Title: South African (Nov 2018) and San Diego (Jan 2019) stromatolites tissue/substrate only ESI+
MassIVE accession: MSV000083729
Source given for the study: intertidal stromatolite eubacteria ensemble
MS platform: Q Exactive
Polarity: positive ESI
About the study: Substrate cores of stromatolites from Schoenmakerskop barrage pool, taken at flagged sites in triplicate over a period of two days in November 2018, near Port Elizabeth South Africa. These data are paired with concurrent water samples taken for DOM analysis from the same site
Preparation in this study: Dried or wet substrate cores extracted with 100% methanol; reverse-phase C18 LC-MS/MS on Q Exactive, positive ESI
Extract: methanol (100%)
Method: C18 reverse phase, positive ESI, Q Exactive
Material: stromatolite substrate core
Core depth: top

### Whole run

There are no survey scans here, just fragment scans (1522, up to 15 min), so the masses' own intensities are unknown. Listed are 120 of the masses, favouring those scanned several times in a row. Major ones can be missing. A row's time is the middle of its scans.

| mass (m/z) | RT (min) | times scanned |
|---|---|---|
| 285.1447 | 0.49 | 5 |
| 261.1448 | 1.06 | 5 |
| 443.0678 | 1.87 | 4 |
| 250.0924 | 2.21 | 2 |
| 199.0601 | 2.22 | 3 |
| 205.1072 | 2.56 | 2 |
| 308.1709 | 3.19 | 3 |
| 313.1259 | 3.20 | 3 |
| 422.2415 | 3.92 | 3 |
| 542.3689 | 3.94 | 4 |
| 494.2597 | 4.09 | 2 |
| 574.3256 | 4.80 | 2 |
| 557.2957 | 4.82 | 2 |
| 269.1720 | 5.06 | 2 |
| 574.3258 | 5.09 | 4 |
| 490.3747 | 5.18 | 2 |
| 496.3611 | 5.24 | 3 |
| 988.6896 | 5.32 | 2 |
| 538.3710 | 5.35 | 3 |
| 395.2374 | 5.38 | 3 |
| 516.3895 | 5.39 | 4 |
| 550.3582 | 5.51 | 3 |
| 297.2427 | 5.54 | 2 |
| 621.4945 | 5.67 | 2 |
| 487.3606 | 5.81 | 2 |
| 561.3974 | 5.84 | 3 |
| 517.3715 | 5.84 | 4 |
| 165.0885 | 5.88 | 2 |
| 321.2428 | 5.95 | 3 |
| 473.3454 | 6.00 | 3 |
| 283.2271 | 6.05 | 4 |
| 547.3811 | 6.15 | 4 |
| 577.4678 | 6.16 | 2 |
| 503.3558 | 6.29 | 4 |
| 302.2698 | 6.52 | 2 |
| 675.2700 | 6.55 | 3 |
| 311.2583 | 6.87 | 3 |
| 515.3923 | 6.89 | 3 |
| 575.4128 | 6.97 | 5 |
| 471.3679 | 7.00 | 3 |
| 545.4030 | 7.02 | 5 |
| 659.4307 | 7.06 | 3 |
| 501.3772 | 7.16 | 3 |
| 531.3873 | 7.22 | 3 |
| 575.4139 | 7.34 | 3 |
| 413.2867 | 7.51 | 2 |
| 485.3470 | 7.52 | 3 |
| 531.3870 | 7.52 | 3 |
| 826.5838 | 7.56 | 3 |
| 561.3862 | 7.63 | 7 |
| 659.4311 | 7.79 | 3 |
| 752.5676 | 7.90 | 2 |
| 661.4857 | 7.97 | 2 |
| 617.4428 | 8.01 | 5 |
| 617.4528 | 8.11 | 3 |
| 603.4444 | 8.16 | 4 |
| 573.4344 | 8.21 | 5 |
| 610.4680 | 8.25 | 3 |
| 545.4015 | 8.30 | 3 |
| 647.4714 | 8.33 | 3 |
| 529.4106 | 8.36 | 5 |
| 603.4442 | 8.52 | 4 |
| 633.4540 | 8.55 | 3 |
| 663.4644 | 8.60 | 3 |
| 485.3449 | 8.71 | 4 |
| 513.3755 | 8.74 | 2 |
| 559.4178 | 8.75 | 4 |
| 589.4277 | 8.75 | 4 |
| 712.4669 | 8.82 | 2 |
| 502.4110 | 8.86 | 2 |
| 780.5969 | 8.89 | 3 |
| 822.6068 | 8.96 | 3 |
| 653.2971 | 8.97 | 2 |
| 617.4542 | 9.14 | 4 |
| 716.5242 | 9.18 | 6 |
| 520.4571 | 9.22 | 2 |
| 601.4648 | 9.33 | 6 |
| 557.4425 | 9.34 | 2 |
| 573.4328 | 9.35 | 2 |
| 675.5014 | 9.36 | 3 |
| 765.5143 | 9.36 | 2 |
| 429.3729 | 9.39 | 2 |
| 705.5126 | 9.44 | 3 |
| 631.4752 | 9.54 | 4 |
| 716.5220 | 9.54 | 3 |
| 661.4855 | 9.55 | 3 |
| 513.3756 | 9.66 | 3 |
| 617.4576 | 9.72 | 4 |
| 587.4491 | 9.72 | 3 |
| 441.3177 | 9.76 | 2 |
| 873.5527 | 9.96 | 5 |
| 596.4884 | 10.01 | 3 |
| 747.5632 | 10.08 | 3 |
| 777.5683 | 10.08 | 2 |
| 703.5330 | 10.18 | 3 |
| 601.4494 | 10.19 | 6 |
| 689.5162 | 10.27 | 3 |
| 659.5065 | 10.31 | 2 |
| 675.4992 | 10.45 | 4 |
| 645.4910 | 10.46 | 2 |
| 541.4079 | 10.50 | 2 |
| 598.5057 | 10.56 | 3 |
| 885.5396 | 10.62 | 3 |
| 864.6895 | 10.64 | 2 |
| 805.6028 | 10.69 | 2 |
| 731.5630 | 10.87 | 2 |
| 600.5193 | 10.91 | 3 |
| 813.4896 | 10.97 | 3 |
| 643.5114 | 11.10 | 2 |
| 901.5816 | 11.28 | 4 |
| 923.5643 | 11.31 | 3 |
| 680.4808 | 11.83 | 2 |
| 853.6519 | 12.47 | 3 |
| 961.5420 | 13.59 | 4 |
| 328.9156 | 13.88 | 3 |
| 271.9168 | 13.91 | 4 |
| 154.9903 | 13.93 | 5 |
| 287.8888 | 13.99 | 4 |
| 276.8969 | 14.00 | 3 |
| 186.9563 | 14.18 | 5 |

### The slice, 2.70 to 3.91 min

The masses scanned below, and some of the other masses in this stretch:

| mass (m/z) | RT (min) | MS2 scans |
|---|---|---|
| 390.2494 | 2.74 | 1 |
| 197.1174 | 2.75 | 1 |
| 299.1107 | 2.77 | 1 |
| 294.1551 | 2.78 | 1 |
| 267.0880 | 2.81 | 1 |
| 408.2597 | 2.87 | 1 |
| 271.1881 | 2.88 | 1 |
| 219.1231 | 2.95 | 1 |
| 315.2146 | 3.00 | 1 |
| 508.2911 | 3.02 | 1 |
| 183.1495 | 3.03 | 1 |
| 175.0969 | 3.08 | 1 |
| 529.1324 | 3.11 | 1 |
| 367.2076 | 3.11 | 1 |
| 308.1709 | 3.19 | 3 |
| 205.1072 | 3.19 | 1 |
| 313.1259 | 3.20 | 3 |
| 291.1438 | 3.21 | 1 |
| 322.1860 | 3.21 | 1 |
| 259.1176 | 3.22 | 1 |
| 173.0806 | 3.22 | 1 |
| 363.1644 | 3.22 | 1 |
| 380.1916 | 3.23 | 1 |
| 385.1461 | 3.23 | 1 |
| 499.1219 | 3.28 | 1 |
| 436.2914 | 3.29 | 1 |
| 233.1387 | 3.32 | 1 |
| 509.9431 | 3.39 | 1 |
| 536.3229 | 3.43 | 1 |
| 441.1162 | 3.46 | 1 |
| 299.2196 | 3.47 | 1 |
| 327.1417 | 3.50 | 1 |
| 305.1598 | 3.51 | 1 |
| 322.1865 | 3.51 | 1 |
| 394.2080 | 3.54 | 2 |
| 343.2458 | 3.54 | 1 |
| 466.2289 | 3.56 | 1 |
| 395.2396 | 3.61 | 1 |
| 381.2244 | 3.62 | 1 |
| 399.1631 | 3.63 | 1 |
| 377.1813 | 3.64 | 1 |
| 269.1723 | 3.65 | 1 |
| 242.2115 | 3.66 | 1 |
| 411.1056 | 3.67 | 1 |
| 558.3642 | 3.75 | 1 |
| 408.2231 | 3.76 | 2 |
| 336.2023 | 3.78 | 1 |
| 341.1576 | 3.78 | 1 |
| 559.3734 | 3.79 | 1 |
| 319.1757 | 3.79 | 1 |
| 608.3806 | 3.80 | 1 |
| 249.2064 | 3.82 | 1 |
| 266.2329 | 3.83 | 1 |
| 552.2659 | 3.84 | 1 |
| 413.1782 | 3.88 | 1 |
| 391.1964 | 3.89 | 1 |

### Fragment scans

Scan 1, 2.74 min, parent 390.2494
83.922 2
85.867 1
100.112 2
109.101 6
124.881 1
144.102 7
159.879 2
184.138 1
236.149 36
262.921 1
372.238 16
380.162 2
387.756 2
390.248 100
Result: Best formula C19H35NO7 as [M+H]+; not identified further.
Peak assignments:
100.112 = C6H14N+
109.101 = C8H13+
144.102 = C7H14NO2+
236.149 = C10H22NO5+
372.238 = C19H34NO6+
390.248 = C19H36NO7+ (precursor)

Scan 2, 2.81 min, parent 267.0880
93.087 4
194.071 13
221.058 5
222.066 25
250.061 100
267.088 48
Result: Ion C14H11N4O2+, likely [M+H]+ of C14H10N4O2; structure open. (p = 0.89).
Peak assignments:
194.071 = C12H8N3+
222.066 = C13H8N3O+
250.061 = C14H8N3O2+
267.088 = C14H11N4O2+ (precursor)

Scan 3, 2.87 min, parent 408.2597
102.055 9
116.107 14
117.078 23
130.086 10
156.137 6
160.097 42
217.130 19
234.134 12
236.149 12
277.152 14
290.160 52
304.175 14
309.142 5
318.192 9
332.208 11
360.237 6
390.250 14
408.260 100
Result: The ion is best explained as C19H38NO8+.
Peak assignments:
102.055 = C4H8NO2+
116.107 = C6H14NO+
130.086 = C6H12NO2+
156.137 = C9H18NO+
160.097 = C7H14NO3+
234.134 = C10H20NO5+
236.149 = C10H22NO5+
290.160 = C13H24NO6+
304.175 = C14H26NO6+
318.192 = C15H28NO6+
332.208 = C16H30NO6+
360.237 = C18H34NO6+
390.250 = C19H36NO7+
408.260 = C19H38NO8+ (precursor)

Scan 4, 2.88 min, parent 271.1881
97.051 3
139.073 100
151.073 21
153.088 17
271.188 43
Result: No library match. Formula: undetermined.

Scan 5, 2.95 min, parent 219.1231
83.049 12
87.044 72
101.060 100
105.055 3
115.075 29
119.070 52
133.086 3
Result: Ion C10H19O5+, likely [M+H]+ of C10H18O5; structure open. (p = 0.99).
Ranked candidates for C10H18O5 [M+H]+:
3-(3-hydroxypentanoyloxy)pentanoic acid, CCC(O)CC(=O)OC(CC)CC(=O)O (13%)
3-(3-hydroxyhexanoyloxy)butanoic acid, CCCC(O)CC(=O)OC(C)CC(=O)O (12%)
something else (75%)
Peak assignments:
83.049 = C5H7O+
87.044 = C4H7O2+
101.060 = C5H9O2+
115.075 = C6H11O2+
119.070 = C5H11O3+

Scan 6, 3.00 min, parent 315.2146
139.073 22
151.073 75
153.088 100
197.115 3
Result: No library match. Formula: undetermined.

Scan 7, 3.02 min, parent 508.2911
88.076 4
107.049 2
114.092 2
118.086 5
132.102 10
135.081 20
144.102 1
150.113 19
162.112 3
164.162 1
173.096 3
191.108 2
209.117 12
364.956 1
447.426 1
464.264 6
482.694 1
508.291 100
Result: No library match. Candidate ion formulas, none certain: C27H42NO8+, score 0.80. If C27H42NO8+: assigned ions: 464.264 C25H38NO7+, 209.117 C12H17O3+, 191.108 C12H15O2+, 173.096 C12H13O+, 162.112 C7H16NO3+, 150.113 C6H16NO3+, 135.081 C9H11O+, 107.049 C7H7O+.

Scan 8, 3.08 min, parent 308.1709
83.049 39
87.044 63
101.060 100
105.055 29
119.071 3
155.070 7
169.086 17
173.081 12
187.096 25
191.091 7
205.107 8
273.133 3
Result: Composition C13H26NO7+; not identified further. (p = 1.00).
Peak assignments:
83.049 = C5H7O+
87.044 = C4H7O2+
101.060 = C5H9O2+
105.055 = C4H9O3+
155.070 = C8H11O3+
169.086 = C9H13O3+
173.081 = C8H13O4+
187.096 = C9H15O4+
191.091 = C8H15O5+
205.107 = C9H17O5+

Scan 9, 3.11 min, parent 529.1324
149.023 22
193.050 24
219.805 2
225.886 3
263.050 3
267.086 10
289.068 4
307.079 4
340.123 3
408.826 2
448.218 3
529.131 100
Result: Ion C24H26NaO12+, likely [M+Na]+ of C24H26O12; structure open. (p = 0.95).
Peak assignments:
149.023 = C8H5O3+
193.050 = C10H9O4+
267.086 = C13H15O6+
289.068 = C13H14NaO6+
307.079 = C13H16NaO7+
529.131 = C24H26NaO12+ (precursor)

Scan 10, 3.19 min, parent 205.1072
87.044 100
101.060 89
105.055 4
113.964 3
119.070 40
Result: Composition C9H17O5+; not identified further. (p = 1.00).
Peak assignments:
87.044 = C4H7O2+
101.060 = C5H9O2+
105.055 = C4H9O3+
119.070 = C5H11O3+

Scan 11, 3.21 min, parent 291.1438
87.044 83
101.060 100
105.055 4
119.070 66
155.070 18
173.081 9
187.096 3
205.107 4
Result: Ion C13H23O7+, likely [M+H]+ of C13H22O7; structure open. (p = 0.99).
Ranked candidates for C13H22O7 [M+H]+:
COC(=O)CC(C)OC(=O)CC(C)OC(=O)CC(C)O (31%)
something else (69%)
Peak assignments:
87.044 = C4H7O2+
101.060 = C5H9O2+
119.070 = C5H11O3+
155.070 = C8H11O3+
173.081 = C8H13O4+
205.107 = C9H17O5+

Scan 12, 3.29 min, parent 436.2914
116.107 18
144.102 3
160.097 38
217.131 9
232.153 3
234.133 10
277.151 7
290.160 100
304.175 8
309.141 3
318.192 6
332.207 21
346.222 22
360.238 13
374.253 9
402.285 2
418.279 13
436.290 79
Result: Tentative composition C21H42NO8+. (p = 0.51).
Peak assignments:
116.107 = C6H14NO+
160.097 = C7H14NO3+
234.133 = C10H20NO5+
290.160 = C13H24NO6+
304.175 = C14H26NO6+
318.192 = C15H28NO6+
332.207 = C16H30NO6+
346.222 = C17H32NO6+
360.238 = C18H34NO6+
374.253 = C19H36NO6+
418.279 = C21H40NO7+
436.290 = C21H42NO8+ (precursor)

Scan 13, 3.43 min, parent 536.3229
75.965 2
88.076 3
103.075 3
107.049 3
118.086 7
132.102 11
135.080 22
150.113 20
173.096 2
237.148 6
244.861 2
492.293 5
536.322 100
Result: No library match. Candidate ion formulas, none certain: C29H46NO8+, score 0.76. If C29H46NO8+: peaks explained: 237.148 C14H21O3+, 173.096 C12H13O+, 150.113 C6H16NO3+, 135.080 C9H11O+, 107.049 C7H7O+, 103.075 C5H11O2+.

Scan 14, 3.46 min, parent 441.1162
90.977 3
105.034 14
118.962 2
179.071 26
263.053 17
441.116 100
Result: Tentative composition C21H22NaO9+. (p = 0.84).
Peak assignments:
105.034 = C7H5O+
179.071 = C10H11O3+
263.053 = C11H12NaO6+
441.116 = C21H22NaO9+ (precursor)

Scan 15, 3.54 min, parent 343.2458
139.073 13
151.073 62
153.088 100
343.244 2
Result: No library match. Candidate ion formulas, none certain: C17H36NaO5+, score 0.12.

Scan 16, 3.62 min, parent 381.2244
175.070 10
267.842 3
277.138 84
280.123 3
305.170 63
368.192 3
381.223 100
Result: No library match. Candidate ion formulas, none certain: C18H38O4PS+, score 0.12.

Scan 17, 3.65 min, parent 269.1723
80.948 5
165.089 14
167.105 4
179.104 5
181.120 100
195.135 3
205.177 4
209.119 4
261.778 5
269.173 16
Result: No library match. Formula: undetermined.

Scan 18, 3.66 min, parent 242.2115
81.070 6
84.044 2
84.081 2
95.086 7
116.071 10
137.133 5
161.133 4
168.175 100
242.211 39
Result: Ion C14H28NO2+, likely [M+H]+ of C14H27NO2; structure open. (p = 0.91).
Peak assignments:
81.070 = C6H9+
95.086 = C7H11+
116.071 = C5H10NO2+
137.133 = C10H17+
168.175 = C11H22N+
242.211 = C14H28NO2+ (precursor)

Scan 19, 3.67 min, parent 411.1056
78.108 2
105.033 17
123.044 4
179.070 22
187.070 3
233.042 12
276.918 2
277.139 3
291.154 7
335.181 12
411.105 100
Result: Composition C20H20NaO8+; not identified further. (p = 0.93).
Peak assignments:
105.033 = C7H5O+
123.044 = C7H7O2+
179.070 = C10H11O3+
233.042 = C10H10NaO5+
411.105 = C20H20NaO8+ (precursor)

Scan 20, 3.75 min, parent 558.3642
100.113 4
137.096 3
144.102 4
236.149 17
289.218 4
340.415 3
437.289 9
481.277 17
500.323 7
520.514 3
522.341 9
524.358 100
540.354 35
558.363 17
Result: Ion C29H52NO9+; neutral C29H51NO9, RDBE 5; structure open.
Peak assignments:
144.102 = C7H14NO2+
236.149 = C10H22NO5+
437.289 = C25H41O6+
481.277 = C26H41O8+
500.323 = C26H46NO8+
522.341 = C29H48NO7+
540.354 = C29H50NO8+
558.363 = C29H52NO9+ (precursor)

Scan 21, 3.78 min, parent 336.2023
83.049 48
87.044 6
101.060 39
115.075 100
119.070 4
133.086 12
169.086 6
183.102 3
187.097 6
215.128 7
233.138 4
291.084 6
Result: Ion C15H30NO7+, likely [M+NH4]+ of C15H26O7; structure open. (p = 0.99).
Peak assignments:
83.049 = C5H7O+
87.044 = C4H7O2+
101.060 = C5H9O2+
115.075 = C6H11O2+
119.070 = C5H11O3+
133.086 = C6H13O3+
169.086 = C9H13O3+
187.097 = C9H15O4+
215.128 = C11H19O4+

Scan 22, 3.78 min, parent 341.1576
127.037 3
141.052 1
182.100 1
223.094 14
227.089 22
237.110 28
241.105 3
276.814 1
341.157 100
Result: Appears at about the same time as scan 21, and the two masses fit one molecule, C15H26O7, as [M+NH4]+ there and [M+Na]+ here. So this ion is probably C15H26NaO7+.
Peak assignments:
127.037 = C4H8NaO3+
141.052 = C5H10NaO3+
223.094 = C10H16NaO4+
227.089 = C9H16NaO5+
237.110 = C11H18NaO4+
241.105 = C10H18NaO5+
341.157 = C15H26NaO7+ (precursor)

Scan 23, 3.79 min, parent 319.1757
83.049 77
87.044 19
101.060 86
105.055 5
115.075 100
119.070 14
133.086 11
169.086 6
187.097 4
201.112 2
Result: Elutes with scan 21, and together they fit one molecule, C15H26O7, as [M+NH4]+ there and [M+H]+ here. That would make the ion C15H27O7+.
Peak assignments:
83.049 = C5H7O+
87.044 = C4H7O2+
101.060 = C5H9O2+
105.055 = C4H9O3+
115.075 = C6H11O2+
119.070 = C5H11O3+
133.086 = C6H13O3+
169.086 = C9H13O3+

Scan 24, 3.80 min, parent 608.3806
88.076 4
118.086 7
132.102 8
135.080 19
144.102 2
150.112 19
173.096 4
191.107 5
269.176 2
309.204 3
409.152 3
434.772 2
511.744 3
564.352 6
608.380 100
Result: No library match. Candidate ion formulas, none certain: C33H54NO9+, score 0.68. If C33H54NO9+: peaks explained: 564.352 C31H50NO8+, 409.152 C20H25O9+, 191.107 C12H15O2+, 173.096 C12H13O+, 150.112 C6H16NO3+, 135.080 C9H11O+.

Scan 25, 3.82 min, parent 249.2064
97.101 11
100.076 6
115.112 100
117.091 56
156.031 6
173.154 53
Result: Ion C13H29O4+, likely [M+H]+ of C13H28O4; structure open. (p = 0.99). Likely class: Organooxygen compounds.
Peak assignments:
97.101 = C7H13+
115.112 = C7H15O+
117.091 = C6H13O2+
173.154 = C10H21O2+

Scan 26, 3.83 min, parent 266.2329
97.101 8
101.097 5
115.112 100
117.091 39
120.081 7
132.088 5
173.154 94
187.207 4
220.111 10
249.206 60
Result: Elutes with scan 25, and the two masses fit one molecule, C13H28O4, as [M+H]+ there and [M+NH4]+ here. Likely Tri(propylene glycol) butyl ether, CCCCOCC(C)OCC(C)OCC(C)O (C13H28O4, [M+NH4]+). (p = 0.71).
Ranked candidates for C13H28O4 [M+NH4]+:
Tri(propylene glycol) butyl ether, CCCCOCC(C)OCC(C)OCC(C)O (71%)
3-[3-(3-butoxypropoxy)propoxy]propan-1-ol, CCCCOCCCOCCCOCCCO (8%)
something else (21%)
Peak assignments:
97.101 = C7H13+
101.097 = C6H13O+
115.112 = C7H15O+ (*C(C)COCCCC)
117.091 = C6H13O2+ (*CC(C)OCC(C)O)
173.154 = C10H21O2+ (*C(C)COC(C)COCCCC)
249.206 = C13H29O4+

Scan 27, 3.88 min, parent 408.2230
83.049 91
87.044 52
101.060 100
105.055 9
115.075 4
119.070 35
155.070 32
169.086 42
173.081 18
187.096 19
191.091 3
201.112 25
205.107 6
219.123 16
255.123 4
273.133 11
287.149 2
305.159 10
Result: Ion C18H34NO9+, likely [M+NH4]+ of C18H30O9; structure open. (p = 1.00). Likely class: Carboxylic acids and derivatives.
Peak assignments:
83.049 = C5H7O+
87.044 = C4H7O2+
101.060 = C5H9O2+
105.055 = C4H9O3+
115.075 = C6H11O2+
119.070 = C5H11O3+
155.070 = C8H11O3+
169.086 = C9H13O3+
173.081 = C8H13O4+
187.096 = C9H15O4+
201.112 = C10H17O4+
205.107 = C9H17O5+
219.123 = C10H19O5+
273.133 = C13H21O6+
305.159 = C14H25O7+

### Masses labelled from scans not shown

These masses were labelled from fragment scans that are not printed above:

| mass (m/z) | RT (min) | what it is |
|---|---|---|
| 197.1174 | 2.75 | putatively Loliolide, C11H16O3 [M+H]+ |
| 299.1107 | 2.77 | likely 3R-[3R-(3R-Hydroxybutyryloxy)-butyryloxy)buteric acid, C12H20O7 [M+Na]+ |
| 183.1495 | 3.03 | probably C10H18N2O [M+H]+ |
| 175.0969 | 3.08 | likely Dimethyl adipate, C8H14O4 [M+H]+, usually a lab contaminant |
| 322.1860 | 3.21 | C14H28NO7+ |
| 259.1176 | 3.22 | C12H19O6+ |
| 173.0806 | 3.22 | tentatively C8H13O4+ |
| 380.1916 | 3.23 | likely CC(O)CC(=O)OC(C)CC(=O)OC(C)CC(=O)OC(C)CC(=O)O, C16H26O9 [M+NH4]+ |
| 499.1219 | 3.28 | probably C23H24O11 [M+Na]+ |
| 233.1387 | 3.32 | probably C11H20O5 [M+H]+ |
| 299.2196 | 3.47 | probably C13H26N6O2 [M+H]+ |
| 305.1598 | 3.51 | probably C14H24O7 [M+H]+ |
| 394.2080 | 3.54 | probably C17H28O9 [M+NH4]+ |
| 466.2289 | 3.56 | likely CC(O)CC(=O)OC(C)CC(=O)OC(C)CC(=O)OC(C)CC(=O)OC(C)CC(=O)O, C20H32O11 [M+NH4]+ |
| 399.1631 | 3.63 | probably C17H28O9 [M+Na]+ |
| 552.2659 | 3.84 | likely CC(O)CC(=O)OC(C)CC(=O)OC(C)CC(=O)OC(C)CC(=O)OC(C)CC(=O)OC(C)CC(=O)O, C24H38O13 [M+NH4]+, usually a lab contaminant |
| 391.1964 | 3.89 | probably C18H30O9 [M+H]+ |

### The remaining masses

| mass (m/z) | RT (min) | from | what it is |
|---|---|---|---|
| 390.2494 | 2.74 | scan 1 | probably C19H35NO7 [M+H]+ |
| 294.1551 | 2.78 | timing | probably [M+NH4]+ of the molecule that gives 299.1107 (C12H20O7) |
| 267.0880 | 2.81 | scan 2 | probably C14H10N4O2 [M+H]+ |
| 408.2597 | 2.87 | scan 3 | C19H38NO8+ |
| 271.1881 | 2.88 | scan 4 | unknown |
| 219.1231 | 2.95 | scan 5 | probably C10H18O5 [M+H]+ |
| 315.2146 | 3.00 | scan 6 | unknown |
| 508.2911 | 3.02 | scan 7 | unknown |
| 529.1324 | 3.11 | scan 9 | probably C24H26O12 [M+Na]+ |
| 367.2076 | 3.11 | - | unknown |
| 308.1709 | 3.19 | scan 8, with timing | probably [M+NH4]+ of the molecule that gives 291.1438 (C13H22O7) |
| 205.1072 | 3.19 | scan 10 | C9H17O5+ |
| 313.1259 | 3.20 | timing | probably [M+Na]+ of the molecule that gives 291.1438 (C13H22O7) |
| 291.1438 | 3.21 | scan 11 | probably C13H22O7 [M+H]+ |
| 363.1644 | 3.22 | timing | probably [M+H]+ of the molecule that gives 380.1916 (C16H26O9) |
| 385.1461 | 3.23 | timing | probably [M+Na]+ of the molecule that gives 380.1916 (C16H26O9) |
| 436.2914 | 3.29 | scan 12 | tentatively C21H42NO8+ |
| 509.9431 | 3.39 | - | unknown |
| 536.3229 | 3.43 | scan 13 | unknown |
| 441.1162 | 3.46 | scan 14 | tentatively C21H22NaO9+ |
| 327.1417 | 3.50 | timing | probably [M+Na]+ of the molecule that gives 305.1598 (C14H24O7) |
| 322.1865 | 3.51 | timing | probably [M+NH4]+ of the molecule that gives 305.1598 (C14H24O7) |
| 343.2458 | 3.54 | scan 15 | unknown |
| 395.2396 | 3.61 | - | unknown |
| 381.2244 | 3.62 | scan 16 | unknown |
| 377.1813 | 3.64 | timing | probably [M+H]+ of the molecule that gives 399.1631 (C17H28O9) |
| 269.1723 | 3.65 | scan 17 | unknown |
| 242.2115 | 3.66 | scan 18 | probably C14H27NO2 [M+H]+ |
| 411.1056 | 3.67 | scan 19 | C20H20NaO8+ |
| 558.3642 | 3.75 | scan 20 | C29H52NO9+ |
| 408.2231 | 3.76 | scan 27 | probably C18H30O9 [M+NH4]+ |
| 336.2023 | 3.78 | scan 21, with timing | probably [M+NH4]+ of the molecule that gives 319.1757 (C15H26O7) |
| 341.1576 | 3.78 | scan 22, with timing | probably [M+Na]+ of the molecule that gives 319.1757 (C15H26O7) |
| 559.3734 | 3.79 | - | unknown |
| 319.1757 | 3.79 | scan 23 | probably C15H26O7 [M+H]+ |
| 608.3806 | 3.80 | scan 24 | unknown |
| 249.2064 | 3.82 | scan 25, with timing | probably [M+H]+ of the molecule that gives 266.2329 (likely Tri(propylene glycol) butyl ether), usually a lab contaminant |
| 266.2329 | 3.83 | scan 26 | likely Tri(propylene glycol) butyl ether, C13H28O4 [M+NH4]+, usually a lab contaminant |
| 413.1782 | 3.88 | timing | probably [M+Na]+ of the molecule that gives 391.1964 (C18H30O9) |

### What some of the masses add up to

- At 2.77 min, 2 masses probably come from one molecule, likely 3R-[3R-(3R-Hydroxybutyryloxy)-butyryloxy)buteric acid (C12H20O7): 299.1107 [M+Na]+ and 294.1551 [M+NH4]+.
- At 3.21 min, 3 masses probably come from one molecule, C13H22O7: 291.1438 [M+H]+, 313.1259 [M+Na]+ and 308.1709 [M+NH4]+.
- At 3.23 min, 3 masses probably come from one molecule, likely CC(O)CC(=O)OC(C)CC(=O)OC(C)CC(=O)OC(C)CC(=O)O (C16H26O9): 380.1916 [M+NH4]+, 363.1644 [M+H]+ and 385.1461 [M+Na]+.
- At 3.51 min, 3 masses probably come from one molecule, C14H24O7: 305.1598 [M+H]+, 327.1417 [M+Na]+ and 322.1865 [M+NH4]+.
- At 3.63 min, 2 masses probably come from one molecule, C17H28O9: 399.1631 [M+Na]+ and 377.1813 [M+H]+.
- At 3.79 min, 3 masses probably come from one molecule, C15H26O7: 319.1757 [M+H]+, 341.1576 [M+Na]+ and 336.2023 [M+NH4]+.
- At 3.83 min, 2 masses probably come from one molecule, likely Tri(propylene glycol) butyl ether (C13H28O4), usually a lab contaminant: 266.2329 [M+NH4]+ and 249.2064 [M+H]+.
- At 3.89 min, 2 masses probably come from one molecule, C18H30O9: 391.1964 [M+H]+ and 413.1782 [M+Na]+.